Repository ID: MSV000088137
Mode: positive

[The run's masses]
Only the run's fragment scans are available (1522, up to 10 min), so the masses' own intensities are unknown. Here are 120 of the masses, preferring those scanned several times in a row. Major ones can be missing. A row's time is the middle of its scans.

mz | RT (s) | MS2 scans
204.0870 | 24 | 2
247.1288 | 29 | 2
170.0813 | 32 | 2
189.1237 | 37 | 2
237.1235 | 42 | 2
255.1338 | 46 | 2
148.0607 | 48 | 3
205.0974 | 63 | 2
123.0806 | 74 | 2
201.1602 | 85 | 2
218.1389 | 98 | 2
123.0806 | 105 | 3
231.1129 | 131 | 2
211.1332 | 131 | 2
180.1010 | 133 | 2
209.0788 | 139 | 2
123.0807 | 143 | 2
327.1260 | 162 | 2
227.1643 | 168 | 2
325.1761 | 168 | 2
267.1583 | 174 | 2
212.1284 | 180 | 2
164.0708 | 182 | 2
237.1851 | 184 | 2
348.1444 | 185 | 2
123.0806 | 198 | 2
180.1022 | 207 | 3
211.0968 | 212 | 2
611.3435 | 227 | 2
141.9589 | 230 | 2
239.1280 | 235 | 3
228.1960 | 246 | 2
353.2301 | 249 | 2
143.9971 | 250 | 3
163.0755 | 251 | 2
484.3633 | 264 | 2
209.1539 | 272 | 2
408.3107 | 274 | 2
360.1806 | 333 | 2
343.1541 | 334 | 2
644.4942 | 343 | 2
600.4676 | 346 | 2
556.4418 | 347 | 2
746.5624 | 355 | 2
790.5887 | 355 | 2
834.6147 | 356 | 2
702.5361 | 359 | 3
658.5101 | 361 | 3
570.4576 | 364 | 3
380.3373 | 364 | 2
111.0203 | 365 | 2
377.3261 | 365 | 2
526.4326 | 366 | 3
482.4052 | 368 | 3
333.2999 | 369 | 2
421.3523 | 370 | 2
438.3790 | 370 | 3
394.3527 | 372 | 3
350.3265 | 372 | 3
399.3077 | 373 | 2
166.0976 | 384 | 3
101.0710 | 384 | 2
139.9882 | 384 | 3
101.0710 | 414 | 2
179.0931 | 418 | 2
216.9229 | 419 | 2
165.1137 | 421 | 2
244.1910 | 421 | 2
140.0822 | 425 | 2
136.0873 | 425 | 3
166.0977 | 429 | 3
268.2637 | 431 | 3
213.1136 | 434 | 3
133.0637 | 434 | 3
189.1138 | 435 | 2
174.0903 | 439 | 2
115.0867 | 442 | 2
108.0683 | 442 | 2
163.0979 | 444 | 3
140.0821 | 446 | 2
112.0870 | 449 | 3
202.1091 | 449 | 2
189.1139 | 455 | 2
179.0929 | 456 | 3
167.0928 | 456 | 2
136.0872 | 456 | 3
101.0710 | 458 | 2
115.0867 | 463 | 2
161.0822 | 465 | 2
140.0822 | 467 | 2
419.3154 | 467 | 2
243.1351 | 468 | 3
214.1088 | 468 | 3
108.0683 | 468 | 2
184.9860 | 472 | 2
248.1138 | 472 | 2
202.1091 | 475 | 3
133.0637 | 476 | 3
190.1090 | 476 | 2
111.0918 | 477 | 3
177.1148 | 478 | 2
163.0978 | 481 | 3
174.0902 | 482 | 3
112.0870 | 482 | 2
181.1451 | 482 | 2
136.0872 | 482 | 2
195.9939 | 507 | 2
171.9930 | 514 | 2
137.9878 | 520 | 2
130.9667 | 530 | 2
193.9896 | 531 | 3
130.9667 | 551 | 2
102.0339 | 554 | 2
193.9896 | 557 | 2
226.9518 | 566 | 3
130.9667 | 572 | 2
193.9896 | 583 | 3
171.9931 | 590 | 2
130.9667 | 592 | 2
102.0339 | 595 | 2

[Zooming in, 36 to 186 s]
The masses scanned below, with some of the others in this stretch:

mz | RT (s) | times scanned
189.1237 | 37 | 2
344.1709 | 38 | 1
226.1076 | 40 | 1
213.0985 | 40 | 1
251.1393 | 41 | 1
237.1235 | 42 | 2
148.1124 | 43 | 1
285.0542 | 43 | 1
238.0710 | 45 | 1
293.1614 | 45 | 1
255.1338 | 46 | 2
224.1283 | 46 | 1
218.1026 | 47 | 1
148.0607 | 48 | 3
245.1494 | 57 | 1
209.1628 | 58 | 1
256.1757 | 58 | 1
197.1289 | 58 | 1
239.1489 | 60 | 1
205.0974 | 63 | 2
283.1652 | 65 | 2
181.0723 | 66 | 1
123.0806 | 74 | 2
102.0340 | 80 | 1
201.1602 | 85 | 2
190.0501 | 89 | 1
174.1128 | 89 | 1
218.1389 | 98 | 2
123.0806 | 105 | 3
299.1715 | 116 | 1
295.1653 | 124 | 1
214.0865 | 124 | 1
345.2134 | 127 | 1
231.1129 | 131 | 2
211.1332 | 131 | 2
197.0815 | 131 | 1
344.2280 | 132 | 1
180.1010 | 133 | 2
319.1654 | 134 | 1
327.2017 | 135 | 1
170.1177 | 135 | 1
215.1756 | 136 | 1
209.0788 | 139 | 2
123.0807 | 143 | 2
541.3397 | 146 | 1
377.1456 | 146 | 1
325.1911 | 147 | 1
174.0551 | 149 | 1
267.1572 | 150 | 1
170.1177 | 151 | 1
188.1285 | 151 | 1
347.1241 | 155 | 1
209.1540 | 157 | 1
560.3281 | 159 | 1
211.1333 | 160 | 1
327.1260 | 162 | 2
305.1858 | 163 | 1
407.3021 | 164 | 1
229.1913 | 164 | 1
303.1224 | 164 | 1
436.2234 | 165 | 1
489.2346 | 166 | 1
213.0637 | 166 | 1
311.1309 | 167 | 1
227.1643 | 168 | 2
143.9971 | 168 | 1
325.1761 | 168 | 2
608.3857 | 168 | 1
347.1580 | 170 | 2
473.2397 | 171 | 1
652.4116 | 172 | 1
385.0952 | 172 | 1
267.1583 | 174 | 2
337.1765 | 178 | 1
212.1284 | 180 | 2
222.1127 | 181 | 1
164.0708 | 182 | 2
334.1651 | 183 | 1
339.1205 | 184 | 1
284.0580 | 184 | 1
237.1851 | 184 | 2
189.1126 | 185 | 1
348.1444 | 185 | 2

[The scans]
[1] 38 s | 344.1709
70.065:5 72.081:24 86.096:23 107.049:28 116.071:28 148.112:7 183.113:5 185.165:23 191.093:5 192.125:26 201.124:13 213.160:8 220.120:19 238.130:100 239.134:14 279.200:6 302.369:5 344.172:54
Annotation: By mass alone: 148.112 C10H14N+, 116.071 C5H10NO2+, 107.049 C7H7O+, 86.096 C5H12N+, 72.081 C4H10N+, 70.065 C4H8N+. Commonly read as 86.096 (leucine or isoleucine immonium), though other structures fit. Formula: undetermined. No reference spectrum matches.

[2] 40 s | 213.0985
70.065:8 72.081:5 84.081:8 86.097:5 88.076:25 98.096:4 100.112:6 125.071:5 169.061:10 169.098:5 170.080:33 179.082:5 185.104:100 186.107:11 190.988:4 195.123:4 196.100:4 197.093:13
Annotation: Ion C8H13N4O3+, likely [M+H]+ of C8H12N4O3; structure open. Estimated probability 0.88.
Fragment ions: m/z 70.065 C4H8N+; m/z 72.081 C4H10N+; m/z 84.081 C5H10N+; m/z 86.097 C5H12N+; m/z 88.076 C4H10NO+; m/z 125.071 C6H9N2O+ (C2H4N2O2 lost); m/z 169.061 C7H9N2O3+ (CH4N2 lost); m/z 170.080 C6H10N4O2+•; m/z 185.104 C7H13N4O2+ (CO lost)
Candidates for C8H12N4O3 [M+H]+, with the chance of each: 48% CN(C=O)c1c(N)n(C)c(=O)n(C)c1=O; 52% something else

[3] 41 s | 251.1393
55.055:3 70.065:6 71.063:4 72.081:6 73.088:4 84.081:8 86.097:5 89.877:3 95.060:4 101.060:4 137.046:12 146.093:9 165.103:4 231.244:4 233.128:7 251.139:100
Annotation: Tentative composition C13H19N2O3+. Estimated probability 0.74.
Fragment ions: m/z 55.055 C4H7+; m/z 70.065 C4H8N+; m/z 72.081 C4H10N+; m/z 84.081 C5H10N+; m/z 86.097 C5H12N+; m/z 95.060 C5H7N2+; m/z 101.060 C5H9O2+; m/z 165.103 C9H13N2O+ (C4H6O2 lost); m/z 233.128 C13H17N2O2+ (H2O lost); m/z 251.139 C13H19N2O3+ (precursor)

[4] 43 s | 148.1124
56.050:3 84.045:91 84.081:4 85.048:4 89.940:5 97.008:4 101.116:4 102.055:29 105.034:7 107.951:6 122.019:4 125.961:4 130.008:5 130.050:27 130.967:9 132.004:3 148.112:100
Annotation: The ion is C10H14N+. Possibly formed in the source. Some main peaks are unassigned, so the spectrum may be mixed.

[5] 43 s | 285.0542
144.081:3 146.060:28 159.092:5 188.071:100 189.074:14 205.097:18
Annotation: Likely 3-(1H-indol-3-yl)-2-(sulfoamino)propanoic acid, O=C(O)C(Cc1c[nH]c2ccccc12)NS(=O)(=O)O (C11H12N2O5S, [M+H]+). Estimated probability 0.71.
Fragment ions: m/z 146.060 C9H8NO+; m/z 159.092 C10H11N2+ tryptophan immonium; m/z 188.071 C11H10NO2+ (piece *C(Cc1c[nH]c2ccccc12)C(=O)O); m/z 205.097 C11H13N2O2+ (piece *NC(Cc1c[nH]c2ccccc12)C(=O)O)
Candidates for C11H12N2O5S [M+H]+, with the chance of each: 71% 3-(1H-indol-3-yl)-2-(sulfoamino)propanoic acid, O=C(O)C(Cc1c[nH]c2ccccc12)NS(=O)(=O)O; 29% something else

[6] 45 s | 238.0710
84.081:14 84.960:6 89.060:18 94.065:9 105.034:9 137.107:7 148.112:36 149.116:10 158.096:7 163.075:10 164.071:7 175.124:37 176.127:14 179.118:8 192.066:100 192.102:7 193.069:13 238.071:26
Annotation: Ion C11H12NO5+, likely [M+H]+ of C11H11NO5; structure open.

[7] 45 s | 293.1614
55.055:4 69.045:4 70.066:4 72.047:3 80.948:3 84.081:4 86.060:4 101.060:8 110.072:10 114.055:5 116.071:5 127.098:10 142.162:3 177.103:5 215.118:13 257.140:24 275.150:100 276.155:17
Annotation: Precursor loses H2O to 275.150, 2 H2O to 257.140. Ranked ion formulas (unconfirmed): C14H21N4O3+, score 0.87. Top candidate: [M+H]+ of C14H20N4O3. If C14H21N4O3+: fragment formulas: 275.150 C14H19N4O2+, 257.140 C14H17N4O+, 215.118 C13H15N2O+, 177.103 C10H13N2O+, 127.098 C5H11N4+, 116.071 C5H10NO2+, 114.055 C5H8NO2+, 110.072 C5H8N3+, 101.060 C5H9O2+, 84.081 C5H10N+, 70.066 C4H8N+, 69.045 C3H5N2+. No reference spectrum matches.

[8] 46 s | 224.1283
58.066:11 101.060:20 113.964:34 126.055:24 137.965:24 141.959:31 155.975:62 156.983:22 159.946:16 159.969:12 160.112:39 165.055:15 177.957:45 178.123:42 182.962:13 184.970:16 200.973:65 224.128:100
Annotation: Tentative composition C12H18NO3+. Some main peaks are unassigned, so the spectrum may be mixed.

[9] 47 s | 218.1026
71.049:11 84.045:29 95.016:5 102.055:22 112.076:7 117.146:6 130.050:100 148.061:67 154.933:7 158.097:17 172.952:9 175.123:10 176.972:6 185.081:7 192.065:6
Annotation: [M+H]+ of C9H15NO5; best candidate, uncertain: 2-(butanoylamino)pentanedioic acid, CCCC(=O)NC(CCC(=O)O)C(=O)O. Estimated probability 0.63. Class: Carboxylic acids and derivatives.
Fragment ions: m/z 71.049 C4H7O+; m/z 84.045 C4H6NO+; m/z 102.055 C4H8NO2+; m/z 112.076 C6H10NO+; m/z 130.050 C5H8NO3+ (C4H8O2 lost); m/z 148.061 C5H10NO4+ (C4H6O lost)
Candidates for C9H15NO5 [M+H]+, with the chance of each: 63% 2-(butanoylamino)pentanedioic acid, CCCC(=O)NC(CCC(=O)O)C(=O)O; 37% something else

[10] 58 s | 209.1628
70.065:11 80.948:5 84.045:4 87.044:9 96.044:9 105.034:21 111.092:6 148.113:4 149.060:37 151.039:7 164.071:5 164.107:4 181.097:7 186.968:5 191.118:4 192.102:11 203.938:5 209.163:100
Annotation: The ion is C10H22N2NaO+. Another ion of the same compound would help confirm this.

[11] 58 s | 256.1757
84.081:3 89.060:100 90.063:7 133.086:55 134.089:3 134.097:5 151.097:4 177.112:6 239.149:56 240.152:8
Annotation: Likely pentaethylene glycol, OCCOCCOCCOCCOCCO (C10H22O6, [M+NH4]+). Estimated probability 0.90. Class: Organooxygen compounds.
Fragment ions: m/z 89.060 C4H9O2+ (piece *CCOCCO); m/z 133.086 C6H13O3+ (piece *CCOCCOCCO); m/z 177.112 C8H17O4+ (piece *CCOCCOCCOCCO); m/z 239.149 C10H23O6+ (NH3 lost)
Candidates for C10H22O6 [M+NH4]+, with the chance of each: 90% pentaethylene glycol, OCCOCCOCCOCCOCCO; 10% something else

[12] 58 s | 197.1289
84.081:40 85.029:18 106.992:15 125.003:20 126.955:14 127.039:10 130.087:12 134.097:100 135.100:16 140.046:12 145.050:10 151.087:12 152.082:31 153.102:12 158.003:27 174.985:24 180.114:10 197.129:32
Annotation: [M+H]+ of C10H16N2O2; best candidate, uncertain: alpha-Amino-1H-pyrrole-1-hexanoic acid, NC(CCCCn1cccc1)C(=O)O. Estimated probability 0.67. Class: Carboxylic acids and derivatives.
Fragment ions: m/z 84.081 C5H10N+; m/z 85.029 C4H5O2+; m/z 130.087 C6H12NO2+ (C4H5N lost); m/z 134.097 C9H12N+ (CH5NO2 lost); m/z 151.087 C8H11N2O+ (C2H6O lost); m/z 153.102 C8H13N2O+ (C2H4O lost); m/z 197.129 C10H17N2O2+ (precursor)
Candidates for C10H16N2O2 [M+H]+, with the chance of each: 67% alpha-Amino-1H-pyrrole-1-hexanoic acid, NC(CCCCn1cccc1)C(=O)O; 33% something else

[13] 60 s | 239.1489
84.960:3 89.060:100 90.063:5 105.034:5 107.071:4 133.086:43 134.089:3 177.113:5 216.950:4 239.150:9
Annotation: Elutes with scan 11, and together they fit one molecule, C10H22O6, as [M+NH4]+ there and [M+H]+ here. Likely pentaethylene glycol, OCCOCCOCCOCCOCCO (C10H22O6, [M+H]+). Estimated probability 0.87. Class: Organooxygen compounds.
Fragment ions: m/z 89.060 C4H9O2+ (piece *CCOCCO); m/z 105.034 C7H5O+; m/z 133.086 C6H13O3+ (piece *CCOCCOCCO); m/z 177.113 C8H17O4+ (piece *CCOCCOCCOCCO); m/z 239.150 C10H23O6+ (precursor)
Candidates for C10H22O6 [M+H]+, with the chance of each: 87% pentaethylene glycol, OCCOCCOCCOCCOCCO; 13% something else

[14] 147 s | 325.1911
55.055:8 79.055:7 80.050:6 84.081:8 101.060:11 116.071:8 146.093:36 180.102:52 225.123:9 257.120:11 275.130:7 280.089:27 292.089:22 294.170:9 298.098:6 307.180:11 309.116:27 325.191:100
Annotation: The ion is C20H25N2O2+. Estimated probability 0.97.
Fragment ions: m/z 55.055 C4H7+; m/z 79.055 C6H7+; m/z 80.050 C5H6N+; m/z 84.081 C5H10N+; m/z 101.060 C5H9O2+; m/z 116.071 C5H10NO2+; m/z 180.102 C10H14NO2+; m/z 257.120 C19H15N+•; m/z 275.130 C19H17NO+•; m/z 307.180 C20H23N2O+ (H2O lost); m/z 325.191 C20H25N2O2+ (precursor)

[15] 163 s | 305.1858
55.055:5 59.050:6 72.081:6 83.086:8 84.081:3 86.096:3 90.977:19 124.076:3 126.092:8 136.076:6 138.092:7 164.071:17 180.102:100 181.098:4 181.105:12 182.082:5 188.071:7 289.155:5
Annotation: By mass alone: 138.092 C8H12NO+, 136.076 C8H10NO+, 126.092 C7H12NO+, 83.086 C6H11+, 72.081 C4H10N+, 59.050 C3H7O+, 55.055 C4H7+. Ranked ion formulas (unconfirmed): C17H25N2O3+, score 0.34. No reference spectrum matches.

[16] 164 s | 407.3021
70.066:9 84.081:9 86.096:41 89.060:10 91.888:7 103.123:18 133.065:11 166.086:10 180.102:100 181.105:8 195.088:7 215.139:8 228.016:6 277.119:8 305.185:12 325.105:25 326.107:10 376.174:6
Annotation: By mass alone: 103.123 C5H15N2+, 89.060 C4H9O2+, 86.096 C5H12N+, 84.081 C5H10N+, 70.066 C4H8N+. Commonly read as 86.096 (leucine or isoleucine immonium), though other structures fit. Ranked ion formulas (unconfirmed): C22H39N4O3+, score 0.21. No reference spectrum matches.

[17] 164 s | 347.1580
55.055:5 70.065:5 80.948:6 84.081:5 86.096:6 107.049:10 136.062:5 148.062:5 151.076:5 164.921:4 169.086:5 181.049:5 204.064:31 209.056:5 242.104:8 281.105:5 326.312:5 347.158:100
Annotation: Tentative composition C16H24N2NaO5+. Another ion of the same compound would help confirm this. Estimated probability 0.78.
Fragment ions: m/z 55.055 C4H7+; m/z 70.065 C4H8N+; m/z 84.081 C5H10N+; m/z 86.096 C5H12N+; m/z 107.049 C7H7O+; m/z 151.076 C9H11O2+; m/z 169.086 C9H13O3+; m/z 181.049 C9H9O4+; m/z 204.064 C9H11NNaO3+; m/z 209.056 C9H9N2O4+; m/z 347.158 C16H24N2NaO5+ (precursor)

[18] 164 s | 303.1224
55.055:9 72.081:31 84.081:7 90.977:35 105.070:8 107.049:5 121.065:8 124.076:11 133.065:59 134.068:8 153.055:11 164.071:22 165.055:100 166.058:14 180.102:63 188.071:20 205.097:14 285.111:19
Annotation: Ion C17H19O5+, likely [M+H]+ of C17H18O5; structure open. Some main peaks are unassigned, so the spectrum may be mixed.

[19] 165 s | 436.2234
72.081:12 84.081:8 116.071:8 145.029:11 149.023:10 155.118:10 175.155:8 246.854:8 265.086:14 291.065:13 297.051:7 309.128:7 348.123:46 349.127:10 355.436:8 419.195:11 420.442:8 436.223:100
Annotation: Tentative composition C25H30N3O4+. Estimated probability 0.85.
Fragment ions: m/z 72.081 C4H10N+; m/z 84.081 C5H10N+; m/z 116.071 C5H10NO2+; m/z 145.029 C9H5O2+; m/z 149.023 C8H5O3+; m/z 155.118 C8H15N2O+; m/z 265.086 C17H13O3+; m/z 291.065 C18H11O4+; m/z 309.128 C23H17O+; m/z 348.123 C21H18NO4+ (C4H12N2 lost); m/z 419.195 C25H27N2O4+ (NH3 lost); m/z 436.223 C25H30N3O4+ (precursor)

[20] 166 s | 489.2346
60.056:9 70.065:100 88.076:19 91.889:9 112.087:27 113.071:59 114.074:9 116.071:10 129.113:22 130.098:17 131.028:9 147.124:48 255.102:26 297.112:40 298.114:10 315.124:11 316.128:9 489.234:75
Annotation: Ion C24H33N4O7+, likely [M+H]+ of C24H32N4O7; structure open. Estimated probability 0.85.
Fragment ions: m/z 70.065 C4H8N+; m/z 88.076 C4H10NO+; m/z 112.087 C5H10N3+; m/z 113.071 C5H9N2O+; m/z 116.071 C5H10NO2+; m/z 129.113 C5H13N4+; m/z 130.098 C5H12N3O+; m/z 147.124 C5H15N4O+; m/z 255.102 C16H15O3+; m/z 297.112 C18H17O4+; m/z 315.124 C18H19O5+; m/z 489.234 C24H33N4O7+ (precursor)

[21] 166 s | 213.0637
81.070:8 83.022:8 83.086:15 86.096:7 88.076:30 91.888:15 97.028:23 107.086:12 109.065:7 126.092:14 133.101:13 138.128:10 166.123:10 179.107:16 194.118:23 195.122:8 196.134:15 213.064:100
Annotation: Tentative composition C10H10N2NaO2+. Another ion of the same compound would help confirm this.

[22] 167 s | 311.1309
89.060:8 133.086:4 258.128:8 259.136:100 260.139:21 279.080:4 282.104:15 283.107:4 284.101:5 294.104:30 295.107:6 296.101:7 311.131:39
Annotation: Likely Desloratadine, Clc1ccc2c(c1)CCc1cccnc1C2=C1CCNCC1 (C19H19ClN2, [M+H]+). Estimated probability 0.81. Class: Benzazepines.
Fragment ions: m/z 259.136 C19H17N+•; m/z 282.104 C18H17ClN+ (CH3N lost); m/z 294.104 C19H17ClN+ (NH3 lost); m/z 311.131 C19H20ClN2+ (precursor)
Candidates for C19H19ClN2 [M+H]+, with the chance of each: 81% Desloratadine, Clc1ccc2c(c1)CCc1cccnc1C2=C1CCNCC1; 4% Clc1ccc2c(c1)CCc1ccncc1C2=C1CCNCC1; 15% something else

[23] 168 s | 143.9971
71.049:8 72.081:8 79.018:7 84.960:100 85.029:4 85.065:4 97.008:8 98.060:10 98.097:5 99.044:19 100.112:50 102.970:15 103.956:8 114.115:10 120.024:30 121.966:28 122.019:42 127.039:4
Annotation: By mass alone: 79.018 C5H3O+. Formula: undetermined. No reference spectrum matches.

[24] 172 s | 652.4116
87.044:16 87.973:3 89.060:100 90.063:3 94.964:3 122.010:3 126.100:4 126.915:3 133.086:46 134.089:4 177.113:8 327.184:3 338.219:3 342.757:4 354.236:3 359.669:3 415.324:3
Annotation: Likely HO-PEG14-OH, OCCOCCOCCOCCOCCOCCOCCOCCOCCOCCOCCOCCOCCOCCO (C28H58O15, [M+NH4]+). Estimated probability 0.84. Class: Organooxygen compounds.
Fragment ions: m/z 87.044 C4H7O2+; m/z 89.060 C4H9O2+ (piece *CCOCCO); m/z 133.086 C6H13O3+ (piece *CCOCCOCCO); m/z 177.113 C8H17O4+ (piece *CCOCCOCCOCCO)
Candidates for C28H58O15 [M+NH4]+, with the chance of each: 84% HO-PEG14-OH, OCCOCCOCCOCCOCCOCCOCCOCCOCCOCCOCCOCCOCCOCCO; 16% something else

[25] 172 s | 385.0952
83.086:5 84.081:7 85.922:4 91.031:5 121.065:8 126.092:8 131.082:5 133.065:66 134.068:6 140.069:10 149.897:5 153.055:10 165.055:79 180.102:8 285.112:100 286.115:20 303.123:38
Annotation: By mass alone: 153.055 C8H9O3+, 126.092 C7H12NO+, 121.065 C8H9O+, 84.081 C5H10N+. Formula: undetermined. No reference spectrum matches.

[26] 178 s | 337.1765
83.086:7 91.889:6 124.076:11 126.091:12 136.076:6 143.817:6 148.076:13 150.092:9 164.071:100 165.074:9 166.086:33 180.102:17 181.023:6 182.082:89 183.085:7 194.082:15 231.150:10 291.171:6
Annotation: Ion C17H25N2O5+, likely [M+H]+ of C17H24N2O5; structure open. A better scan would help confirm this. Estimated probability 0.75.
Fragment ions: m/z 83.086 C6H11+; m/z 124.076 C7H10NO+; m/z 126.091 C7H12NO+; m/z 136.076 C8H10NO+; m/z 148.076 C9H10NO+; m/z 150.092 C9H12NO+; m/z 164.071 C9H10NO2+; m/z 166.086 C9H12NO2+; m/z 180.102 C10H14NO2+; m/z 182.082 C9H12NO3+; m/z 194.082 C10H12NO3+; m/z 231.150 C14H19N2O+; m/z 291.171 C16H23N2O3+ (CH2O2 lost)

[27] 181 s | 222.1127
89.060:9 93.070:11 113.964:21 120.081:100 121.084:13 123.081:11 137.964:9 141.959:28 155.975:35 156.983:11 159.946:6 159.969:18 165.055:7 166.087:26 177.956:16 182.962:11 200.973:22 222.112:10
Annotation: [M+H]+ of C12H15NO3; best candidate, uncertain: 3-phenyl-2-(propanoylamino)propanoic acid, CCC(=O)NC(Cc1ccccc1)C(=O)O. Some main peaks are unassigned, so the spectrum may be mixed.

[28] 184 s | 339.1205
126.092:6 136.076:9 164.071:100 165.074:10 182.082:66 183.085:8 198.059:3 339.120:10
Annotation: The ion is C18H20NaO5+. Another ion of the same compound would help confirm this. Some main peaks are unassigned, so the spectrum may be mixed.

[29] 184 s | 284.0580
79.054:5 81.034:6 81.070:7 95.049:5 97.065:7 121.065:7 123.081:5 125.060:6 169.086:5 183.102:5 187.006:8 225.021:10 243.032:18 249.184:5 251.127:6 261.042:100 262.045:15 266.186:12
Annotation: By mass alone: 125.060 C7H9O2+, 123.081 C8H11O+, 121.065 C8H9O+, 97.065 C6H9O+, 95.049 C6H7O+, 81.070 C6H9+, 81.034 C5H5O+. Formula: undetermined. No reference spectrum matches.

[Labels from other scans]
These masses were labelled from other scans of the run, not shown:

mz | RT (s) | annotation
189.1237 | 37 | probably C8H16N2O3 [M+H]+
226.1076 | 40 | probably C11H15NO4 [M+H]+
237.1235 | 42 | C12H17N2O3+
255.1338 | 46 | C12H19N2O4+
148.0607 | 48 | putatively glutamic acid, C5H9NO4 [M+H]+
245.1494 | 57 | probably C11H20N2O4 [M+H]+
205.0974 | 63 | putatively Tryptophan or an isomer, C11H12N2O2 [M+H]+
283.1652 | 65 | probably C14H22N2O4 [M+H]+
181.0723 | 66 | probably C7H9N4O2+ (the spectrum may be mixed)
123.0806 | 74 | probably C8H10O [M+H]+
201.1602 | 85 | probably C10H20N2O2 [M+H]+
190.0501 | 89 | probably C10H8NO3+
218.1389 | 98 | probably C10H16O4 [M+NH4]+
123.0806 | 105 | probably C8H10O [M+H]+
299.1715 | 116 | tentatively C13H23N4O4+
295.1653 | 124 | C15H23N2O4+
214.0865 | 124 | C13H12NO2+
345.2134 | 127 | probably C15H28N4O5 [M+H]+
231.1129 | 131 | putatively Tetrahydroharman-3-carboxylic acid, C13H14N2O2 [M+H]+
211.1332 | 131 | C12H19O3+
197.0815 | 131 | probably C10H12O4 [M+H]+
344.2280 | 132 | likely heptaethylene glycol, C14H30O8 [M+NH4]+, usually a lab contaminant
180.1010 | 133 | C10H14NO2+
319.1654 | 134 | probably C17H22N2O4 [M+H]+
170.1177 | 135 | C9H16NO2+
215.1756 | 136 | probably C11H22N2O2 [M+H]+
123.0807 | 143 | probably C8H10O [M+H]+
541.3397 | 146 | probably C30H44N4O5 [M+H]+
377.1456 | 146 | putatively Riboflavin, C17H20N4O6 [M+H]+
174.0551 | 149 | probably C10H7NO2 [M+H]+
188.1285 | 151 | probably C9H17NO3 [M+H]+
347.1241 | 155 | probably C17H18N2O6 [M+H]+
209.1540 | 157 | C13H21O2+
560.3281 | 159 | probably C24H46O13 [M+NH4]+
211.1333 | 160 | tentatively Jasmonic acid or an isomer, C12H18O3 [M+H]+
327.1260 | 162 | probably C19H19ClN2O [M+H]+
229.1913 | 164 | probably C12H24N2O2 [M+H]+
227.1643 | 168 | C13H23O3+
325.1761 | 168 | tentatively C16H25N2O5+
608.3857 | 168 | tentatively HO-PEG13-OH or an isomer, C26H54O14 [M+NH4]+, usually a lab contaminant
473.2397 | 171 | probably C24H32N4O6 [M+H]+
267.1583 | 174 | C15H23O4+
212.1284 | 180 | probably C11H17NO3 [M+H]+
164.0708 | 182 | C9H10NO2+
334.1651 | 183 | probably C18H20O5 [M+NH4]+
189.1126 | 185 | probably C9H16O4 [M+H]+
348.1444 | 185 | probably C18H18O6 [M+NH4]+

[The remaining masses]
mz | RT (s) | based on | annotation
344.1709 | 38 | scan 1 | unknown
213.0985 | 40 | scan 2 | probably C8H12N4O3 [M+H]+
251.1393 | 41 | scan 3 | tentatively C13H19N2O3+
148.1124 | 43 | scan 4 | probably C10H14N+ (the spectrum may be mixed)
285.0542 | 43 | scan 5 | likely 3-(1H-indol-3-yl)-2-(sulfoamino)propanoic acid, C11H12N2O5S [M+H]+
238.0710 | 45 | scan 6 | probably C11H11NO5 [M+H]+
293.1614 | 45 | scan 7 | unknown
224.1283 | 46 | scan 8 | tentatively C12H18NO3+ (the spectrum may be mixed)
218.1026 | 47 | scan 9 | tentatively 2-(butanoylamino)pentanedioic acid, C9H15NO5 [M+H]+
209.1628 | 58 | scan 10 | probably C10H22N2NaO+
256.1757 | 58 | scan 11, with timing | probably [M+NH4]+ of the molecule that gives 239.1489 (likely pentaethylene glycol), usually a lab contaminant
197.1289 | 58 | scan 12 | tentatively alpha-Amino-1H-pyrrole-1-hexanoic acid, C10H16N2O2 [M+H]+
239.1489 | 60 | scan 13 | likely pentaethylene glycol, C10H22O6 [M+H]+, usually a lab contaminant
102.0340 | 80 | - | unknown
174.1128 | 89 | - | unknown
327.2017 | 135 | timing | probably [M+H]+ of the molecule that gives 344.2280 (likely heptaethylene glycol), usually a lab contaminant
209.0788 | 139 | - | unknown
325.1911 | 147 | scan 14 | C20H25N2O2+
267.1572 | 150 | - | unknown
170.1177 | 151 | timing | probably [M+H-H2O]+ of the molecule that gives 188.1285 (C9H17NO3)
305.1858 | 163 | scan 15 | unknown
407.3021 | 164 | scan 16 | unknown
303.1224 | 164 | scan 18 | probably C17H18O5 [M+H]+ (the spectrum may be mixed)
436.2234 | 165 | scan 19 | tentatively C25H30N3O4+
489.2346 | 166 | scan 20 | probably C24H32N4O7 [M+H]+
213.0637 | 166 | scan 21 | tentatively C10H10N2NaO2+
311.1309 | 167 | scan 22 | likely Desloratadine, C19H19ClN2 [M+H]+
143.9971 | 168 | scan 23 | unknown
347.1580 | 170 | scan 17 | tentatively C16H24N2NaO5+
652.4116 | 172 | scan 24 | likely HO-PEG14-OH, C28H58O15 [M+NH4]+, usually a lab contaminant
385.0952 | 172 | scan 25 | unknown
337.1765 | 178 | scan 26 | probably C17H24N2O5 [M+H]+
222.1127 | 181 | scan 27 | tentatively 3-phenyl-2-(propanoylamino)propanoic acid, C12H15NO3 [M+H]+ (the spectrum may be mixed)
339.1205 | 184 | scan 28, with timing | probably [M+Na]+ of the molecule that gives 334.1651 (C18H20O5)
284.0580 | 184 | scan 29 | unknown
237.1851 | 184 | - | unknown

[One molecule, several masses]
- At 60 s, 2 masses probably come from one molecule, likely pentaethylene glycol (C10H22O6), usually a lab contaminant: 239.1489 [M+H]+ and 256.1757 [M+NH4]+.
- At 132 s, 2 masses probably come from one molecule, likely heptaethylene glycol (C14H30O8), usually a lab contaminant: 344.2280 [M+NH4]+ and 327.2017 [M+H]+.
- At 151 s, 2 masses probably come from one molecule, C9H17NO3: 188.1285 [M+H]+ and 170.1177 [M+H-H2O]+.
- At 183 s, 2 masses probably come from one molecule, C18H20O5: 334.1651 [M+NH4]+ and 339.1205 [M+Na]+.